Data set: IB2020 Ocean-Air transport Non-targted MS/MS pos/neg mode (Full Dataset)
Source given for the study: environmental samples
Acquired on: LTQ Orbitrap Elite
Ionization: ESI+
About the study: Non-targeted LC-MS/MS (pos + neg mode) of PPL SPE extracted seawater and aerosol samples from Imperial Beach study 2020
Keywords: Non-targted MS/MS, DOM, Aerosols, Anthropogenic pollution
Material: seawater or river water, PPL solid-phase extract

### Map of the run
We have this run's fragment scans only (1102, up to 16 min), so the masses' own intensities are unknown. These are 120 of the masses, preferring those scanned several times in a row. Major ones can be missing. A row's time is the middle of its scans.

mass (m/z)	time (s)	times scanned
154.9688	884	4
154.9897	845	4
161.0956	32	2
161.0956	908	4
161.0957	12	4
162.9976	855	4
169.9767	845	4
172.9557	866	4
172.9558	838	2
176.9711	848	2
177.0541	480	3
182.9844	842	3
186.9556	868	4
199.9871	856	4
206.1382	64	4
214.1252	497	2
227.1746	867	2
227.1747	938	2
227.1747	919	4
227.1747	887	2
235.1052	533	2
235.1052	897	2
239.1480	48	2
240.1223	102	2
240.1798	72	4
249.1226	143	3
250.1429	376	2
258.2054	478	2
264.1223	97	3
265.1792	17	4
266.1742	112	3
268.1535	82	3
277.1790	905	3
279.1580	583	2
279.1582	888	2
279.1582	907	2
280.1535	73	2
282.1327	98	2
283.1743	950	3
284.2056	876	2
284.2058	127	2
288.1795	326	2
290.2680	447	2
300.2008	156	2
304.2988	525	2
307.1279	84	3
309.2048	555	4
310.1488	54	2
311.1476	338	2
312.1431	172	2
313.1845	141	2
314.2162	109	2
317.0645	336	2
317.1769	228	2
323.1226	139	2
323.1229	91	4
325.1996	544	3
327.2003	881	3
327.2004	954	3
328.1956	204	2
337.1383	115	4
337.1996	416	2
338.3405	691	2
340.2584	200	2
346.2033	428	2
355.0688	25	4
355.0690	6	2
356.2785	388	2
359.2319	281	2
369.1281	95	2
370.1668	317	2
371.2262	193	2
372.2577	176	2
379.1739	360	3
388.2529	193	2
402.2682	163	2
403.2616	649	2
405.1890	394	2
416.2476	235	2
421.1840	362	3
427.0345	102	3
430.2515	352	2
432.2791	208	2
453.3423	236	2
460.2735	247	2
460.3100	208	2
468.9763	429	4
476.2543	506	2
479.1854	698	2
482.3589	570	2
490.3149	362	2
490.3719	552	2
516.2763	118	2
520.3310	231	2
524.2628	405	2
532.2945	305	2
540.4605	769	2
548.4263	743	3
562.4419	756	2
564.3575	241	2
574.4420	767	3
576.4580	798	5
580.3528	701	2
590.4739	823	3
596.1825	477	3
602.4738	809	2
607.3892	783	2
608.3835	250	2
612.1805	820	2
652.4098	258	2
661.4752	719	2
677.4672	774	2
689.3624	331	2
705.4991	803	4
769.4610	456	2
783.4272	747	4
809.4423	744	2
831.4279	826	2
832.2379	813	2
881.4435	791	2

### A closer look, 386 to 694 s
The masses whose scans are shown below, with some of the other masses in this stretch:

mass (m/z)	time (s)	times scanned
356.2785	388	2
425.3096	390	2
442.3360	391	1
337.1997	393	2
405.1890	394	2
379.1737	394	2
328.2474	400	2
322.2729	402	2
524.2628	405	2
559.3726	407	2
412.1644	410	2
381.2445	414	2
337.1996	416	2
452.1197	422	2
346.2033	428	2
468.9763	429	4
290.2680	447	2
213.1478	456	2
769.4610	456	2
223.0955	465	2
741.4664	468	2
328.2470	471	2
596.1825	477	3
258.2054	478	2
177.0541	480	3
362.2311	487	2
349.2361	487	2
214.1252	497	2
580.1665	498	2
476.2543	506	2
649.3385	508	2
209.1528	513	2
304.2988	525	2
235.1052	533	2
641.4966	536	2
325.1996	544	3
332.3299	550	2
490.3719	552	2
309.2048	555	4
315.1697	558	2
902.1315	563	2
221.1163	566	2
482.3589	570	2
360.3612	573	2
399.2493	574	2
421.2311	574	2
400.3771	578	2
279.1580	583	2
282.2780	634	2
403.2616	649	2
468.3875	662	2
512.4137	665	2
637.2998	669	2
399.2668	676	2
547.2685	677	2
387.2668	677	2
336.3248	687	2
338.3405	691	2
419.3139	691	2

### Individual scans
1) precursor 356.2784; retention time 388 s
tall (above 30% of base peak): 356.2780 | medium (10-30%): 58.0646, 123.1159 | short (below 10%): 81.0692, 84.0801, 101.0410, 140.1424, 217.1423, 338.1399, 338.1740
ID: The ion is C20H38NO4+. Estimated probability 1.00. Likely class: Fatty Acyls.
Annotated peaks:
  58.0646 C3H8N+
  81.0692 C6H9+
  84.0801 C5H10N+
  123.1159 C9H15+
  140.1424 C9H18N+
  217.1423 C11H21O4+
  356.2780 C20H38NO4+ (precursor)

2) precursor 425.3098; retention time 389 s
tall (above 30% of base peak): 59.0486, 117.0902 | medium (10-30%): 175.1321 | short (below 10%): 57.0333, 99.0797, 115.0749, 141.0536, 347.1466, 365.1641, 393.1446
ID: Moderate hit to PPG (7), O(CC(C)OCC(C)O)C(C)COC(C)COC(C)COC(C)COC(C)CO; C21H44O8 as [M+H]+. The formula is firmer than the structure. Belongs to Organooxygen compounds.
Annotated peaks:
  57.0333 C3H5O+
  59.0486 C3H7O+
  99.0797 C6H11O+
  115.0749 C6H11O2+
  117.0902 C6H13O2+
  175.1321 C9H19O3+

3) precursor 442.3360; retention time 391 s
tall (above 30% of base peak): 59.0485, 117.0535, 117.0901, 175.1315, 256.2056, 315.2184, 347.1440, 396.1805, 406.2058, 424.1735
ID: Comes out with scan 2, and together they fit one molecule, C21H44O8, as [M+H]+ there and [M+NH4]+ here. [M+NH4]+ of C21H44O8; probably PPG (7), CC(O)COC(C)COC(C)COC(C)COC(C)COC(C)COC(C)CO or a near isomer.

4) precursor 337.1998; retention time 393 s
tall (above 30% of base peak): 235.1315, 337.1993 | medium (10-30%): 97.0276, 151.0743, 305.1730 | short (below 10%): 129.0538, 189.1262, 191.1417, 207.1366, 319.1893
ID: The ion is C19H29O5+. Estimated probability 1.00.
Annotated peaks:
  97.0276 C5H5O2+
  129.0538 C6H9O3+
  151.0743 C9H11O2+
  189.1262 C13H17O+
  191.1417 C13H19O+
  207.1366 C13H19O2+
  235.1315 C14H19O3+
  305.1730 C18H25O4+ (loss of CH4O)
  337.1993 C19H29O5+ (precursor)

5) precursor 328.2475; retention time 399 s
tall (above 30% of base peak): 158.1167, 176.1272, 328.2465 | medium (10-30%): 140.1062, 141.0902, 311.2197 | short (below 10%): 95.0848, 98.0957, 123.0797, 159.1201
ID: Level 3: C18H33NO4 | [M+H]+ | CC(C)CC1NC(=O)CCCCCCCC(C)OC(=O)CC1O or isomer.
Annotated peaks:
  123.0797 C8H11O+
  140.1062 C8H14NO+
  158.1167 C8H16NO2+
  176.1272 C8H18NO3+
  328.2465 C18H34NO4+ (precursor)

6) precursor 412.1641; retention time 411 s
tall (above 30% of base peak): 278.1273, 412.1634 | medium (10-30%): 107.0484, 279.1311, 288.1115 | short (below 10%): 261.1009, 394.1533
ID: [M+H]+, C25H21N3O3, OC(Cc1ccc(O)cc1)=Nc1ncc(-c2ccc(O)cc2)nc1Cc1ccccc1, Coelenteramide [level 2]. Belongs to Benzene and substituted derivatives.
Annotated peaks:
  107.0484 C7H7O+ hydroxybenzyl
  261.1009 C17H13N2O+ (piece *c1ncc(-c2ccc(O)cc2)nc1Cc1ccccc1)
  278.1273 C17H16N3O+
  288.1115 C18H14N3O+
  412.1634 C25H22N3O3+ (precursor)

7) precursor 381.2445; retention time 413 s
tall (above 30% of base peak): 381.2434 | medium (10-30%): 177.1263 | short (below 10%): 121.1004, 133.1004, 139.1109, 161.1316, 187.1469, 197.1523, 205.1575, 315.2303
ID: Level 4: C22H37O3S+.
Annotated peaks:
  121.1004 C9H13+
  133.1004 C10H13+
  139.1109 C9H15O+
  161.1316 C12H17+
  177.1263 C12H17O+
  187.1469 C14H19+
  197.1523 C12H21O2+
  205.1575 C14H21O+
  315.2303 C21H31O2+
  381.2434 C22H37O3S+ (precursor)

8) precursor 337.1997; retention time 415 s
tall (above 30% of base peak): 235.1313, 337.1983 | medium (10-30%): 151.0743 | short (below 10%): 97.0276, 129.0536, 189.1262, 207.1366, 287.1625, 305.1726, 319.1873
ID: The ion is C19H29O5+. Estimated probability 1.00.
Annotated peaks:
  97.0276 C5H5O2+
  129.0536 C6H9O3+
  151.0743 C9H11O2+
  189.1262 C13H17O+
  207.1366 C13H19O2+
  235.1313 C14H19O3+
  287.1625 C18H23O3+
  305.1726 C18H25O4+ (loss of CH4O)
  319.1873 C19H27O4+ (loss of H2O)
  337.1983 C19H29O5+ (precursor)

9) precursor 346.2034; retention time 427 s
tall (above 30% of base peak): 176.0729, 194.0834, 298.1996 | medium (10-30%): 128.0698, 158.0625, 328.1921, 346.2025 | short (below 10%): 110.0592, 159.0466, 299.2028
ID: Ion formula probably C17H32NO4S+. Estimated probability 0.87.
Annotated peaks:
  110.0592 C6H8NO+
  128.0698 C6H10NO2+
  158.0625 C7H12NOS+
  159.0466 C7H11O2S+
  176.0729 C7H14NO2S+
  194.0834 C7H16NO3S+
  298.1996 C16H28NO4+ (loss of CH4S)
  328.1921 C17H30NO3S+ (loss of H2O)
  346.2025 C17H32NO4S+ (precursor)

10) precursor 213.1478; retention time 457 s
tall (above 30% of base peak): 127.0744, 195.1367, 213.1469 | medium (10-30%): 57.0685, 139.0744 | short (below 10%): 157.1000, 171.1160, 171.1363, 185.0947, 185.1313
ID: The ion is C12H21O3+. Estimated probability 1.00.
Annotated peaks:
  57.0685 C4H9+
  127.0744 C7H11O2+ (loss of C5H10O)
  139.0744 C8H11O2+ (loss of C4H10O)
  171.1363 C10H19O2+ (loss of C2H2O)
  195.1367 C12H19O2+ (loss of H2O)
  213.1469 C12H21O3+ (precursor)

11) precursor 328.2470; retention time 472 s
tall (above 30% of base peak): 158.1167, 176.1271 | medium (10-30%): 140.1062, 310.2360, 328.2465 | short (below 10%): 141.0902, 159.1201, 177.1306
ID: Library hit: CC(C)CC1NC(=O)CCCCCCCC(C)OC(=O)CC1O; C18H33NO4; [M+H]+.
Annotated peaks:
  140.1062 C8H14NO+
  158.1167 C8H16NO2+
  176.1271 C8H18NO3+
  310.2360 C18H32NO3+ (loss of H2O)
  328.2465 C18H34NO4+ (precursor)

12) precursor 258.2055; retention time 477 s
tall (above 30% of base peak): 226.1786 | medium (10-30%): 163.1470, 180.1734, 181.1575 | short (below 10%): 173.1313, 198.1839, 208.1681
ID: Likely formula C14H27NO3 ([M+H]+, ion C14H28NO3+). Estimated probability 0.98. Likely class: Fatty Acyls.
Structure candidates for C14H27NO3 [M+H]+, most likely first:
  COC(=O)CCCCCCCCCCCC(N)=O (in silico) 0.09
  14-amino-14-oxotetradecanoic acid, NC(=O)CCCCCCCCCCCCC(=O)O (in silico) 0.03
  other 0.88
Annotated peaks:
  163.1470 C12H19+
  173.1313 C13H17+
  180.1734 C12H22N+ (loss of C2H6O3)
  181.1575 C12H21O+ (loss of C2H7NO2)
  198.1839 C12H24NO+ (loss of C2H4O2)
  208.1681 C13H22NO+
  226.1786 C13H24NO2+ (loss of CH4O)

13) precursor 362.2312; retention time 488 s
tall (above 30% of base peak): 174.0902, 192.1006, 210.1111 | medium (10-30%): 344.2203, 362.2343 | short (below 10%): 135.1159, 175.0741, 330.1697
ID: Likely formula C21H31NO4 ([M+H]+, ion C21H32NO4+). Estimated probability 0.72.
Annotated peaks:
  135.1159 C10H15+
  174.0902 C11H12NO+
  175.0741 C11H11O2+
  192.1006 C11H14NO2+
  210.1111 C11H16NO3+
  344.2203 C21H30NO3+ (loss of H2O)

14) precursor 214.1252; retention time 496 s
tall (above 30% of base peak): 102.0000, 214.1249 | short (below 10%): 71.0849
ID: Best structure, with high confidence: Octhilinone, CCCCCCCCn1sccc1=O (C11H19NOS, [M+H]+). Estimated probability 0.97.
Structure candidates for C11H19NOS [M+H]+, most likely first:
  Octhilinone, CCCCCCCCn1sccc1=O 0.97
  other 0.03
Annotated peaks:
  71.0849 C5H11+ (piece *CCCCC)
  102.0000 C3H4NOS+
  214.1249 C11H20NOS+ (precursor)

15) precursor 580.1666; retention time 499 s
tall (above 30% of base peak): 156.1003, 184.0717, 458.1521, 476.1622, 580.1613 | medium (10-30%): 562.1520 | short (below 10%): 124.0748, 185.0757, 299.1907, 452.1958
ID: C24H26F3N7O5P+ fits the precursor's mass; [M+H]+ of C24H25F3N7O5P. Structure not assigned.
Annotated peaks:
  124.0748 C7H10NO+
  452.1958 C23H24F2N7O+
  562.1520 C24H24F3N7O4P+ (loss of H2O)
  580.1613 C24H26F3N7O5P+ (precursor)

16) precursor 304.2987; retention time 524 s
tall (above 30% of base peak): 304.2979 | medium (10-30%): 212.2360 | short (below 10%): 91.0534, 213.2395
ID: Benzododecinium, CCCCCCCCCCCC[N+](C)(C)Cc1ccccc1 or a close isomer (C21H38N, [M]+). Estimated probability 0.97. Likely class: Benzene and substituted derivatives.
Annotated peaks:
  91.0534 C7H7+
  212.2360 C14H30N+ (loss of C7H8)
  304.2979 C21H38N+ (precursor)

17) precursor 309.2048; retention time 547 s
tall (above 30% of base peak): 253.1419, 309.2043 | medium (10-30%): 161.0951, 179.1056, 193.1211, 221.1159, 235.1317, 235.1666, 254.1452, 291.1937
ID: The ion is C18H29O4+. Estimated probability 0.98.
Annotated peaks:
  161.0951 C11H13O+
  179.1056 C11H15O2+
  193.1211 C12H17O2+
  221.1159 C13H17O3+ (loss of C5H12O)
  235.1317 C14H19O3+ (loss of C4H10O)
  235.1666 C15H23O2+ (loss of C3H6O2)
  253.1419 C14H21O4+ (loss of C4H8)
  291.1937 C18H27O3+ (loss of H2O)
  309.2043 C18H29O4+ (precursor)

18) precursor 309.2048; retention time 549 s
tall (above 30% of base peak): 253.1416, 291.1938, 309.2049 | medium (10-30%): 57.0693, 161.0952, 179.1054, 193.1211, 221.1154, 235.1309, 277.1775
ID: The ion is C18H29O4+. Estimated probability 0.98.
Annotated peaks:
  57.0693 C4H9+
  161.0952 C11H13O+
  179.1054 C11H15O2+
  193.1211 C12H17O2+
  221.1154 C13H17O3+ (loss of C5H12O)
  235.1309 C14H19O3+ (loss of C4H10O)
  253.1416 C14H21O4+ (loss of C4H8)
  277.1775 C17H25O3+ (loss of CH4O)
  291.1938 C18H27O3+ (loss of H2O)
  309.2049 C18H29O4+ (precursor)

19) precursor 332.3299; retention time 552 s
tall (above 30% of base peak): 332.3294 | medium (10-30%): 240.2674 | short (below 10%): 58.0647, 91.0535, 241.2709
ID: Benzyl-dimethyl-tetradecylammonium, CCCCCCCCCCCCCC[N+](C)(C)Cc1ccccc1 or a close isomer (C23H42N, [M]+). Estimated probability 0.96. Likely class: Benzene and substituted derivatives.
Annotated peaks:
  58.0647 C3H8N+
  91.0535 C7H7+
  240.2674 C16H34N+ (loss of C7H8)
  332.3294 C23H42N+ (precursor)

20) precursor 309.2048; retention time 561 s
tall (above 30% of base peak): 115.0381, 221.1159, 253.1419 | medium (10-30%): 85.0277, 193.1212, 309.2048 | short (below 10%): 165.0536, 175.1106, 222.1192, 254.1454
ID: The ion is C18H29O4+. Estimated probability 0.99.
Annotated peaks:
  85.0277 C4H5O2+
  115.0381 C5H7O3+
  165.0536 C9H9O3+
  175.1106 C12H15O+
  193.1212 C12H17O2+
  221.1159 C13H17O3+ (loss of C5H12O)
  253.1419 C14H21O4+ (loss of C4H8)
  309.2048 C18H29O4+ (precursor)

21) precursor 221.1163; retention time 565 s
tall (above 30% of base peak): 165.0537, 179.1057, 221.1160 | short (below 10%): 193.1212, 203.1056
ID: The ion is C13H17O3+. Estimated probability 1.00.
Annotated peaks:
  165.0537 C9H9O3+ (loss of C4H8)
  179.1057 C11H15O2+ (loss of C2H2O)
  193.1212 C12H17O2+ (loss of CO)
  203.1056 C13H15O2+ (loss of H2O)
  221.1160 C13H17O3+ (precursor)

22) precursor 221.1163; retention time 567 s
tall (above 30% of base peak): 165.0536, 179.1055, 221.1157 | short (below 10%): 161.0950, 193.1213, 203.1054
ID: The ion is C13H17O3+. Estimated probability 1.00.
Annotated peaks:
  161.0950 C11H13O+ (loss of C2H4O2)
  165.0536 C9H9O3+ (loss of C4H8)
  179.1055 C11H15O2+ (loss of C2H2O)
  193.1213 C12H17O2+ (loss of CO)
  203.1054 C13H15O2+ (loss of H2O)
  221.1157 C13H17O3+ (precursor)

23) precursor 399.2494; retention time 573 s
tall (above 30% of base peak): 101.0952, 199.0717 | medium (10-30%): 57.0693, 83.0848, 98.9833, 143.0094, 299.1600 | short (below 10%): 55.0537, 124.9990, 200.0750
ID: Level 2: Tri(butoxyethyl)phosphate | C18H39O7P | [M+H]+ | CCCCOCCOP(=O)(OCCOCCCC)OCCOCCCC. (Organic phosphoric acids and derivatives).
Annotated peaks:
  57.0693 C4H9+
  83.0848 C6H11+
  98.9833 H4O4P+
  101.0952 C6H13O+
  124.9990 C2H6O4P+
  143.0094 C2H8O5P+
  199.0717 C6H16O5P+
  299.1600 C12H28O6P+

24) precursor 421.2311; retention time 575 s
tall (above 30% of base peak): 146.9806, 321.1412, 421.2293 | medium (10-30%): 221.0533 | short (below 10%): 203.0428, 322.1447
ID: Appears at about the same time as scan 23, and the two masses fit one molecule, C18H39O7P, as [M+H]+ there and [M+Na]+ here. So this ion is probably C18H39NaO7P+.
Annotated peaks:
  146.9806 C2H5NaO4P+
  203.0428 C6H13NaO4P+
  221.0533 C6H15NaO5P+
  321.1412 C12H27NaO6P+
  421.2293 C18H39NaO7P+ (precursor)

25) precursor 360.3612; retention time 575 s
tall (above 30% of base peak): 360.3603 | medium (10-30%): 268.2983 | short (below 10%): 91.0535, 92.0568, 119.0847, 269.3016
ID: The ion is C25H46N+. Estimated probability 1.00. Likely class: Benzene and substituted derivatives.
Annotated peaks:
  91.0535 C7H7+
  119.0847 C9H11+
  268.2983 C18H38N+ (loss of C7H8)
  360.3603 C25H46N+ (precursor)

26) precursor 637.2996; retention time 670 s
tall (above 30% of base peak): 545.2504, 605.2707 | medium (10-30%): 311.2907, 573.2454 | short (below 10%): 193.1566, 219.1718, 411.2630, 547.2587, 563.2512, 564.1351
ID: Likely formula C37H40N4O6 ([M+H]+, ion C37H41N4O6+). Estimated probability 0.94. Likely class: Tetrapyrroles and derivatives.
Annotated peaks:
  193.1566 C13H21O+
  219.1718 C15H23O+
  545.2504 C34H33N4O3+ (loss of C3H8O3)
  563.2512 C35H35N2O5+ (loss of C2H6N2O)
  573.2454 C35H33N4O4+
  605.2707 C36H37N4O5+ (loss of CH4O)

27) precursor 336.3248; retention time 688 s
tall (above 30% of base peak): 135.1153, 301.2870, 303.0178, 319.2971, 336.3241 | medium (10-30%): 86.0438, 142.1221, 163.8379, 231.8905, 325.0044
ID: The ion is C22H42NO+. Estimated probability 0.93.
Annotated peaks:
  135.1153 C10H15+
  142.1221 C8H16NO+
  301.2870 C22H37+ (loss of H2O + NH3)
  319.2971 C22H39O+ (loss of NH3)
  336.3241 C22H42NO+ (precursor)

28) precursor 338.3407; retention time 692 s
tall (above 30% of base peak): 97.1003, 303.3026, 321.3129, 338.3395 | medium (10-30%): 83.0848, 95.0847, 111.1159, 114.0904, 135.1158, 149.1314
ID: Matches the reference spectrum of FA 22:1 amide: C22H43NO, ion [M+H]+. The chain is known only by its carbons and double bonds. (fatty acid amide).
Annotated peaks:
  83.0848 C6H11+
  95.0847 C7H11+
  97.1003 C7H13+
  111.1159 C8H15+
  114.0904 C6H12NO+
  135.1158 C10H15+
  149.1314 C11H17+
  303.3026 C22H39+ (loss of H2O + NH3)
  321.3129 C22H41O+ (loss of NH3)
  338.3395 C22H44NO+ (precursor)

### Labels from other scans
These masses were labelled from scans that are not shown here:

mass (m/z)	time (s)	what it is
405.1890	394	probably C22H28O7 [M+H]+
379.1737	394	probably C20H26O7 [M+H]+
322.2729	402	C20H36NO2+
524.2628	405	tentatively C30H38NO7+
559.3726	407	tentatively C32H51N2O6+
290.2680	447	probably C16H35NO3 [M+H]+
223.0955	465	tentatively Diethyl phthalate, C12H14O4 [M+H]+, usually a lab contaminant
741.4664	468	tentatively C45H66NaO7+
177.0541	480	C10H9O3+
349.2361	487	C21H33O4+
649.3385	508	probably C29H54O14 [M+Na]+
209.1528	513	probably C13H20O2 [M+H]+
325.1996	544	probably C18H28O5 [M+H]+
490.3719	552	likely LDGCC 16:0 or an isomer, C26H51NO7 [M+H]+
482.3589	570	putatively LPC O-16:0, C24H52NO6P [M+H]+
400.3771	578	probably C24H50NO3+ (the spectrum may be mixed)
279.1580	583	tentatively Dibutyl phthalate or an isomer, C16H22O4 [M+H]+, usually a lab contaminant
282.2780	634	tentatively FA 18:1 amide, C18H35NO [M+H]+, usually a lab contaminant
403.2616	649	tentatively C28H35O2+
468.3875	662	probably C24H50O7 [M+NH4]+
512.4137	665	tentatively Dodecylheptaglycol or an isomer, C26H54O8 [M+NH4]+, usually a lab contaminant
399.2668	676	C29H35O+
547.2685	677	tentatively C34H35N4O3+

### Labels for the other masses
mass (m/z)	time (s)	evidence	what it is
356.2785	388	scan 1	C20H38NO4+
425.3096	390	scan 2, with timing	probably [M+H]+ of the molecule that gives 442.3360 (likely PPG (7) or an isomer), usually a lab contaminant
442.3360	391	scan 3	likely PPG (7) or an isomer, C21H44O8 [M+NH4]+, usually a lab contaminant
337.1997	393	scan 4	C19H29O5+
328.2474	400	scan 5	tentatively CC(C)CC1NC(=O)CCCCCCCC(C)OC(=O)CC1O or an isomer, C18H33NO4 [M+H]+
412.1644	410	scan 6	putatively Coelenteramide, C25H21N3O3 [M+H]+
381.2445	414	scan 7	C22H37O3S+
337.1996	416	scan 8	C19H29O5+
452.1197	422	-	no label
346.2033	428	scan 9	tentatively C17H32NO4S+
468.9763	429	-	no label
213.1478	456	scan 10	C12H21O3+
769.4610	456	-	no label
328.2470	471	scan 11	putatively CC(C)CC1NC(=O)CCCCCCCC(C)OC(=O)CC1O, C18H33NO4 [M+H]+
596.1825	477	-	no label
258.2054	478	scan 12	probably C14H27NO3 [M+H]+
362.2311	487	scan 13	probably C21H31NO4 [M+H]+
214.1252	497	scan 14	Octhilinone, C11H19NOS [M+H]+, usually a lab contaminant
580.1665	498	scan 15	probably C24H25F3N7O5P [M+H]+
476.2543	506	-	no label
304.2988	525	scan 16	Benzododecinium or an isomer, C21H38N [M]+, usually a lab contaminant
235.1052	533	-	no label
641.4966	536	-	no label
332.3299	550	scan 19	Benzyl-dimethyl-tetradecylammonium or an isomer, C23H42N [M]+, usually a lab contaminant
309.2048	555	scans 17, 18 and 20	C18H29O4+
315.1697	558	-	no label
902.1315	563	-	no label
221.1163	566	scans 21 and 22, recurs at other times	C13H17O3+ (perhaps background, or a peak's tail)
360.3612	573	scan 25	C25H46N+
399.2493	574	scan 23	putatively Tri(butoxyethyl)phosphate, C18H39O7P [M+H]+, usually a lab contaminant
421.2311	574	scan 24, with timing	probably [M+Na]+ of the molecule that gives 399.2493 (putatively Tri(butoxyethyl)phosphate), usually a lab contaminant
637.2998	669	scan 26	probably C37H40N4O6 [M+H]+
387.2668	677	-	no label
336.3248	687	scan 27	C22H42NO+
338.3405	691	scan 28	putatively FA 22:1 amide, C22H43NO [M+H]+, usually a lab contaminant
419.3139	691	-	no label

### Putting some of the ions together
- At 391 s, 2 masses probably come from one molecule, likely PPG (7) or an isomer (C21H44O8), usually a lab contaminant: 442.3360 [M+NH4]+ and 425.3096 [M+H]+.
- At 574 s, 2 masses probably come from one molecule, putatively Tri(butoxyethyl)phosphate (C18H39O7P), usually a lab contaminant: 399.2493 [M+H]+ and 421.2311 [M+Na]+.